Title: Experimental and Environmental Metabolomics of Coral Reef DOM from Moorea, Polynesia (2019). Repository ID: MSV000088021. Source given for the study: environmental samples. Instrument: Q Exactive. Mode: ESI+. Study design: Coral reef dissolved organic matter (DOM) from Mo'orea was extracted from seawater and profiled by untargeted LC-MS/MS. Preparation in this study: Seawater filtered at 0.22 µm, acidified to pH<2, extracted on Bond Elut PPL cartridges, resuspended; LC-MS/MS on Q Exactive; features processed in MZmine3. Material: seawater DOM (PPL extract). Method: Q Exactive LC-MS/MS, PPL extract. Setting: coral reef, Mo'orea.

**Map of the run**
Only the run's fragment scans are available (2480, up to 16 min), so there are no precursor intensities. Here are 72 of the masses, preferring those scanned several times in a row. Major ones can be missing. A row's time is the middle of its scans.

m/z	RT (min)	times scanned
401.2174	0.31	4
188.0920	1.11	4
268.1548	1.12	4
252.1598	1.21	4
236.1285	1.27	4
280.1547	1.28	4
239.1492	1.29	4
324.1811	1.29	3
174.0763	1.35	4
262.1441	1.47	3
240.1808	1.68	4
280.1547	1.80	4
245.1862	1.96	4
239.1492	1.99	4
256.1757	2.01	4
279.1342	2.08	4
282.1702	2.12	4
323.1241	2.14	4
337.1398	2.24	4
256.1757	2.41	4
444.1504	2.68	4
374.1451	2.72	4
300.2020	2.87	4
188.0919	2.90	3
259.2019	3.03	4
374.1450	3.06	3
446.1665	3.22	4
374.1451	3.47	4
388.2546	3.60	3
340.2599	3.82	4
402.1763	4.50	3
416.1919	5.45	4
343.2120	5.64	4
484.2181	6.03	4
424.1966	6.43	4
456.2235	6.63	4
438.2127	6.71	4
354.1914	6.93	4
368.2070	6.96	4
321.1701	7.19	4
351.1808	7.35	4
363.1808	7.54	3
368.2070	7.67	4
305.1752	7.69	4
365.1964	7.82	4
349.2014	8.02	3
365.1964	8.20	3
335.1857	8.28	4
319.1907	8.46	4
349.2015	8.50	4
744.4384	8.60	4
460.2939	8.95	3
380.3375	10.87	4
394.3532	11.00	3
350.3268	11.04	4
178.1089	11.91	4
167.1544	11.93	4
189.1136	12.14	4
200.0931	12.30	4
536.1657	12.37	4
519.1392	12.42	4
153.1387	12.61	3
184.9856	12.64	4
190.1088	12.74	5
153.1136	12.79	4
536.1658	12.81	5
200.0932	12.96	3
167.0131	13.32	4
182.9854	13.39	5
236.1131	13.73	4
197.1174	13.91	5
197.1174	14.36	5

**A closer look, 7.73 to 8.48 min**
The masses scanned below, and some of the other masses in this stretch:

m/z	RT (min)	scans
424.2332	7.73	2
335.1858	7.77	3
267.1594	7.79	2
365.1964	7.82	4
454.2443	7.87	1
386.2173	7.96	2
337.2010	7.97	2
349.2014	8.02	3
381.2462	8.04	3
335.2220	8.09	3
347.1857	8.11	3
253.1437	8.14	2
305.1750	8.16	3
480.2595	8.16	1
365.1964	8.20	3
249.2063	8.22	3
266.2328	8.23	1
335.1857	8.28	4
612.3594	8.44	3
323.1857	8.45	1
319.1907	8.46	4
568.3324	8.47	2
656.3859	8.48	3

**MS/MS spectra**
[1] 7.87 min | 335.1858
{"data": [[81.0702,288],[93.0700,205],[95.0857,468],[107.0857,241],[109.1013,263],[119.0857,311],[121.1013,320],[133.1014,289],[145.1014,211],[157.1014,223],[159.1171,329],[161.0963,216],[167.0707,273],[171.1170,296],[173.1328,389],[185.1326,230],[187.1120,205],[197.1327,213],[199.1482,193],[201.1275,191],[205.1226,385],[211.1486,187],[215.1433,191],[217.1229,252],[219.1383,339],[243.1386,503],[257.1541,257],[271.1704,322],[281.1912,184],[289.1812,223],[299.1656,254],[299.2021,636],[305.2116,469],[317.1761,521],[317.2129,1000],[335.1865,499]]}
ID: Ion formula C19H27O5+; adduct and structure open.
Peak assignments: 81.0702: C6H9+ | 93.0700: C7H9+ | 95.0857: C7H11+ | 107.0857: C8H11+ | 109.1013: C8H13+ | 119.0857: C9H11+ | 121.1013: C9H13+ | 133.1014: C10H13+ | 145.1014: C11H13+ | 157.1014: C12H13+ | 159.1171: C12H15+ | 161.0963: C11H13O+ | 167.0707: C9H11O3+ | 171.1170: C13H15+ | 173.1328: C13H17+ | 185.1326: C14H17+ | 187.1120: C13H15O+ | 197.1327: C15H17+ | 199.1482: C15H19+ | 201.1275: C14H17O+ | 205.1226: C13H17O2+ | 211.1486: C16H19+ | 215.1433: C15H19O+ | 217.1229: C14H17O2+ | 219.1383: C14H19O2+ | 243.1386: C16H19O2+ loss of C3H8O3 | 257.1541: C17H21O2+ loss of C2H6O3 | 271.1704: C18H23O2+ loss of CH2O2 + H2O | 289.1812: C18H25O3+ loss of CH2O2 | 299.1656: C19H23O3+ loss of 2 H2O | 317.1761: C19H25O4+ loss of H2O | 335.1865: C19H27O5+ (precursor)

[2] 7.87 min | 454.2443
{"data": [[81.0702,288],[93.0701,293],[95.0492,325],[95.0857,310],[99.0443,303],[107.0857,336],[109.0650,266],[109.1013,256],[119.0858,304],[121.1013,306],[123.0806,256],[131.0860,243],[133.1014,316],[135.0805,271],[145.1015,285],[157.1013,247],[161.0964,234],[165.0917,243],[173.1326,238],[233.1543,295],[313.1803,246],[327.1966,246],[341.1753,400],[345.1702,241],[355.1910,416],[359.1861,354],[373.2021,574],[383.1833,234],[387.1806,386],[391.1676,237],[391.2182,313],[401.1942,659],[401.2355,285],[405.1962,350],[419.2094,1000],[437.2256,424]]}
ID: Ion formula C23H36NO8+; adduct and structure open.
Peak assignments: 81.0702: C6H9+ | 93.0701: C7H9+ | 95.0492: C6H7O+ | 95.0857: C7H11+ | 99.0443: C5H7O2+ | 107.0857: C8H11+ | 109.0650: C7H9O+ | 109.1013: C8H13+ | 119.0858: C9H11+ | 121.1013: C9H13+ | 123.0806: C8H11O+ | 131.0860: C10H11+ | 133.1014: C10H13+ | 135.0805: C9H11O+ | 145.1015: C11H13+ | 157.1013: C12H13+ | 161.0964: C11H13O+ | 165.0917: C10H13O2+ | 173.1326: C13H17+ | 233.1543: C15H21O2+ | 313.1803: C20H25O3+ | 327.1966: C21H27O3+ | 341.1753: C21H25O4+ | 345.1702: C20H25O5+ | 355.1910: C22H27O4+ | 359.1861: C21H27O5+ | 373.2021: C22H29O5+ | 387.1806: C22H27O6+

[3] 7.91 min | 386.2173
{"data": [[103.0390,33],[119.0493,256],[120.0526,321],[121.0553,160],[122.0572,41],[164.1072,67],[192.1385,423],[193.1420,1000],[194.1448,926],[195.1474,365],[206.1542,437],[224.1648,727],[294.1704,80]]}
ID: Ion formula C19H32NO7+; adduct and structure open. This scan alone may not settle the call.

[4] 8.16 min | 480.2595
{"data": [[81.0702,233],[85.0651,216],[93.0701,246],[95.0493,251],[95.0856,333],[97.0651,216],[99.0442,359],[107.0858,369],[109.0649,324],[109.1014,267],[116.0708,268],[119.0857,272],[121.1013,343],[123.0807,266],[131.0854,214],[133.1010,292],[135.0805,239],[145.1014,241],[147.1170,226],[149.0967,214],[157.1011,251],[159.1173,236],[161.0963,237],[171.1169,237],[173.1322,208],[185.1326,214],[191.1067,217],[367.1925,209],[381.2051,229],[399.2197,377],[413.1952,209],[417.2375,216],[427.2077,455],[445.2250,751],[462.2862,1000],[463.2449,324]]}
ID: Ion formula C25H38NO8+; adduct and structure open.
Peak assignments: 81.0702: C6H9+ | 85.0651: C5H9O+ | 93.0701: C7H9+ | 95.0493: C6H7O+ | 95.0856: C7H11+ | 97.0651: C6H9O+ | 99.0442: C5H7O2+ | 107.0858: C8H11+ | 109.0649: C7H9O+ | 109.1014: C8H13+ | 119.0857: C9H11+ | 121.1013: C9H13+ | 123.0807: C8H11O+ | 131.0854: C10H11+ | 133.1010: C10H13+ | 135.0805: C9H11O+ | 145.1014: C11H13+ | 147.1170: C11H15+ | 149.0967: C10H13O+ | 157.1011: C12H13+ | 159.1173: C12H15+ | 161.0963: C11H13O+ | 171.1169: C13H15+ | 173.1322: C13H17+ | 185.1326: C14H17+ | 191.1067: C12H15O2+ | 413.1952: C24H29O6+ | 417.2375: C20H35NO8+•

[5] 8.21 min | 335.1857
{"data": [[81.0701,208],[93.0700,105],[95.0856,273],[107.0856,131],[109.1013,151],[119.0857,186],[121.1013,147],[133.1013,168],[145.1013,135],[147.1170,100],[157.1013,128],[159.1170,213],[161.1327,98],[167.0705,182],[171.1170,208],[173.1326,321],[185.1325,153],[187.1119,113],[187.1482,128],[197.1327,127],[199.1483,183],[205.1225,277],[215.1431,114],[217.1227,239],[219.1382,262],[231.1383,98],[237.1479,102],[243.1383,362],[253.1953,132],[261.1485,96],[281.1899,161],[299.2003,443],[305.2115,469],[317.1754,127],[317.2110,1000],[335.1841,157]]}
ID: Ion formula C19H27O5+; adduct and structure open. This scan alone may not settle the call.
Peak assignments: 81.0701: C6H9+ | 93.0700: C7H9+ | 95.0856: C7H11+ | 107.0856: C8H11+ | 109.1013: C8H13+ | 119.0857: C9H11+ | 121.1013: C9H13+ | 133.1013: C10H13+ | 145.1013: C11H13+ | 147.1170: C11H15+ | 157.1013: C12H13+ | 159.1170: C12H15+ | 161.1327: C12H17+ | 167.0705: C9H11O3+ | 171.1170: C13H15+ | 173.1326: C13H17+ | 185.1325: C14H17+ | 187.1119: C13H15O+ | 187.1482: C14H19+ | 197.1327: C15H17+ | 199.1483: C15H19+ | 205.1225: C13H17O2+ | 215.1431: C15H19O+ | 217.1227: C14H17O2+ | 219.1382: C14H19O2+ | 231.1383: C15H19O2+ | 237.1479: C14H21O3+ loss of C5H6O2 | 243.1383: C16H19O2+ loss of C3H8O3 | 261.1485: C16H21O3+ loss of C3H6O2 | 317.1754: C19H25O4+ loss of H2O | 335.1841: C19H27O5+ (precursor)

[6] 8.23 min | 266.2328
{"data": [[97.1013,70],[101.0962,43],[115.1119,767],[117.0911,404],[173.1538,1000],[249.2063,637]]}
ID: Likely Tri(propylene glycol) butyl ether, CCCCOCC(C)OCC(C)OCC(C)O (C13H28O4, [M+NH4]+). Likely class: Organooxygen compounds.
Ranked candidates for C13H28O4 [M+NH4]+: Tri(propylene glycol) butyl ether, CCCCOCC(C)OCC(C)OCC(C)O (0.71) | 3-[3-(3-butoxypropoxy)propoxy]propan-1-ol, CCCCOCCCOCCCOCCCO (0.08) | other (0.21)
Peak assignments: 97.1013: C7H13+ | 101.0962: C6H13O+ | 115.1119: C7H15O+ (piece *C(C)COCCCC) | 117.0911: C6H13O2+ (piece *CC(C)OCC(C)O) | 173.1538: C10H21O2+ (piece *C(C)COC(C)COCCCC) | 249.2063: C13H29O4+ loss of NH3

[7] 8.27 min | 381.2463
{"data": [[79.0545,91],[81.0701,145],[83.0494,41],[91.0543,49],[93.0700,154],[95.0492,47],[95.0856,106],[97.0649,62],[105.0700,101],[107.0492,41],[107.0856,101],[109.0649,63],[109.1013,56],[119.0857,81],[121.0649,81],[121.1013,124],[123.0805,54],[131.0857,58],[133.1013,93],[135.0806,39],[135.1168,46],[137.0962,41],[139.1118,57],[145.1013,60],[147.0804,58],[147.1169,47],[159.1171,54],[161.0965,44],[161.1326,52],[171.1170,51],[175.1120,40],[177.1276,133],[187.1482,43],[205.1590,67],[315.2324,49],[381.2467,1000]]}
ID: Formula candidates: C22H37O3S+ 0.53. Assuming C22H37O3S+: fragment formulas: 315.2324 C21H31O2+, 205.1590 C14H21O+, 187.1482 C14H19+, 177.1276 C12H17O+, 175.1120 C12H15O+, 171.1170 C13H15+, 161.1326 C12H17+, 161.0965 C11H13O+, 159.1171 C12H15+, 147.1169 C11H15+, 147.0804 C10H11O+, 145.1013 C11H13+, 139.1118 C9H15O+, 137.0962 C9H13O+, 135.1168 C10H15+, 135.0806 C9H11O+, 133.1013 C10H13+, 131.0857 C10H11+, 123.0805 C8H11O+, 121.1013 C9H13+, 121.0649 C8H9O+, 119.0857 C9H11+, 109.1013 C8H13+, 109.0649 C7H9O+, 107.0856 C8H11+, 107.0492 C7H7O+, 105.0700 C8H9+, 97.0649 C6H9O+, 95.0856 C7H11+, 95.0492 C6H7O+, 93.0700 C7H9+, 91.0543 C7H7+, 83.0494 C5H7O+, 81.0701 C6H9+, 79.0545 C6H7+.

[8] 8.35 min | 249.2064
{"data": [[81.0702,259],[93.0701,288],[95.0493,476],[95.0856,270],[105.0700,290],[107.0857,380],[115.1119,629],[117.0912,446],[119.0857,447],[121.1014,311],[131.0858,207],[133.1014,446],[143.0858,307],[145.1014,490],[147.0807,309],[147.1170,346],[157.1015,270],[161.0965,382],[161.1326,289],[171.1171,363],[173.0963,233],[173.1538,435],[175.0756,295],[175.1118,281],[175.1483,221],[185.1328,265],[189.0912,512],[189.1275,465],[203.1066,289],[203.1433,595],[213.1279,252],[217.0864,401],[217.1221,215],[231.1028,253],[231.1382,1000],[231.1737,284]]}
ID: Appears at about the same time as scan 6, and the two masses fit one molecule, C13H28O4, as [M+NH4]+ there and [M+H]+ here. So this ion is probably C13H29O4+.

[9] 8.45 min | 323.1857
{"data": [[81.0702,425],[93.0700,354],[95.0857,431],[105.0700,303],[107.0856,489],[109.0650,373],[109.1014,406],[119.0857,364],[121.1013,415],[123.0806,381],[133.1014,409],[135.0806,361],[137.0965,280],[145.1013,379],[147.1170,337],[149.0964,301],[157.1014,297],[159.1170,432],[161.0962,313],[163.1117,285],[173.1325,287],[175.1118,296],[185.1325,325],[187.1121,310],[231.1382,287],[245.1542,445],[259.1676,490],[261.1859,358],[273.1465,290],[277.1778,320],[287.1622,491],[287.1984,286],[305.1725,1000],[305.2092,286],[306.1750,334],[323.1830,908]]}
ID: Low-mass fragments fit 173.1325 C13H17+, 163.1117 C11H15O+, 159.1170 C12H15+, 157.1014 C12H13+, 149.0964 C10H13O+, 147.1170 C11H15+, 145.1013 C11H13+, 137.0965 C9H13O+, 135.0806 C9H11O+, 133.1014 C10H13+, 123.0806 C8H11O+, 121.1013 C9H13+, 119.0857 C9H11+, 109.1014 C8H13+, 109.0650 C7H9O+, 107.0856 C8H11+, 105.0700 C8H9+, 95.0857 C7H11+, 93.0700 C7H9+, 81.0702 C6H9+.

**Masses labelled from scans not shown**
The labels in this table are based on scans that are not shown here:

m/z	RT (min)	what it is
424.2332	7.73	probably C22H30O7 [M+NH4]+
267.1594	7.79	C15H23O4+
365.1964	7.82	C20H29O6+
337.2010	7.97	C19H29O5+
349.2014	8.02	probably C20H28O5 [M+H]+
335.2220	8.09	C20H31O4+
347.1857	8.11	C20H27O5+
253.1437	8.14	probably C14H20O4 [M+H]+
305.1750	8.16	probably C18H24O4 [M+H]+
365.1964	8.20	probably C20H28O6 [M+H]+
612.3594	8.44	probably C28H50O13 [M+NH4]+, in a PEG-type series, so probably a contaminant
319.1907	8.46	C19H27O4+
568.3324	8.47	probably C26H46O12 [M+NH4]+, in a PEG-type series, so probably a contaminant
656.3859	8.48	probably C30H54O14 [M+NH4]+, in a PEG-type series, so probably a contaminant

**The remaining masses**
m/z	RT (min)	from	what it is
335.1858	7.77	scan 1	C19H27O5+
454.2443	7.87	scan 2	C23H36NO8+
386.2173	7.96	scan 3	probably C19H32NO7+
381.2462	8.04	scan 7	unknown
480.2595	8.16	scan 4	C25H38NO8+
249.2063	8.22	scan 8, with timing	probably [M+H]+ of the molecule that gives 266.2328 (likely Tri(propylene glycol) butyl ether), usually a lab contaminant
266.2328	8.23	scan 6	likely Tri(propylene glycol) butyl ether, C13H28O4 [M+NH4]+, usually a lab contaminant
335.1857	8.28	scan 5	probably C19H27O5+
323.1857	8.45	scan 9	unknown

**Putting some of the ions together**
- At 8.23 min, 2 masses probably come from one molecule, likely Tri(propylene glycol) butyl ether (C13H28O4), usually a lab contaminant: 266.2328 [M+NH4]+ and 249.2063 [M+H]+.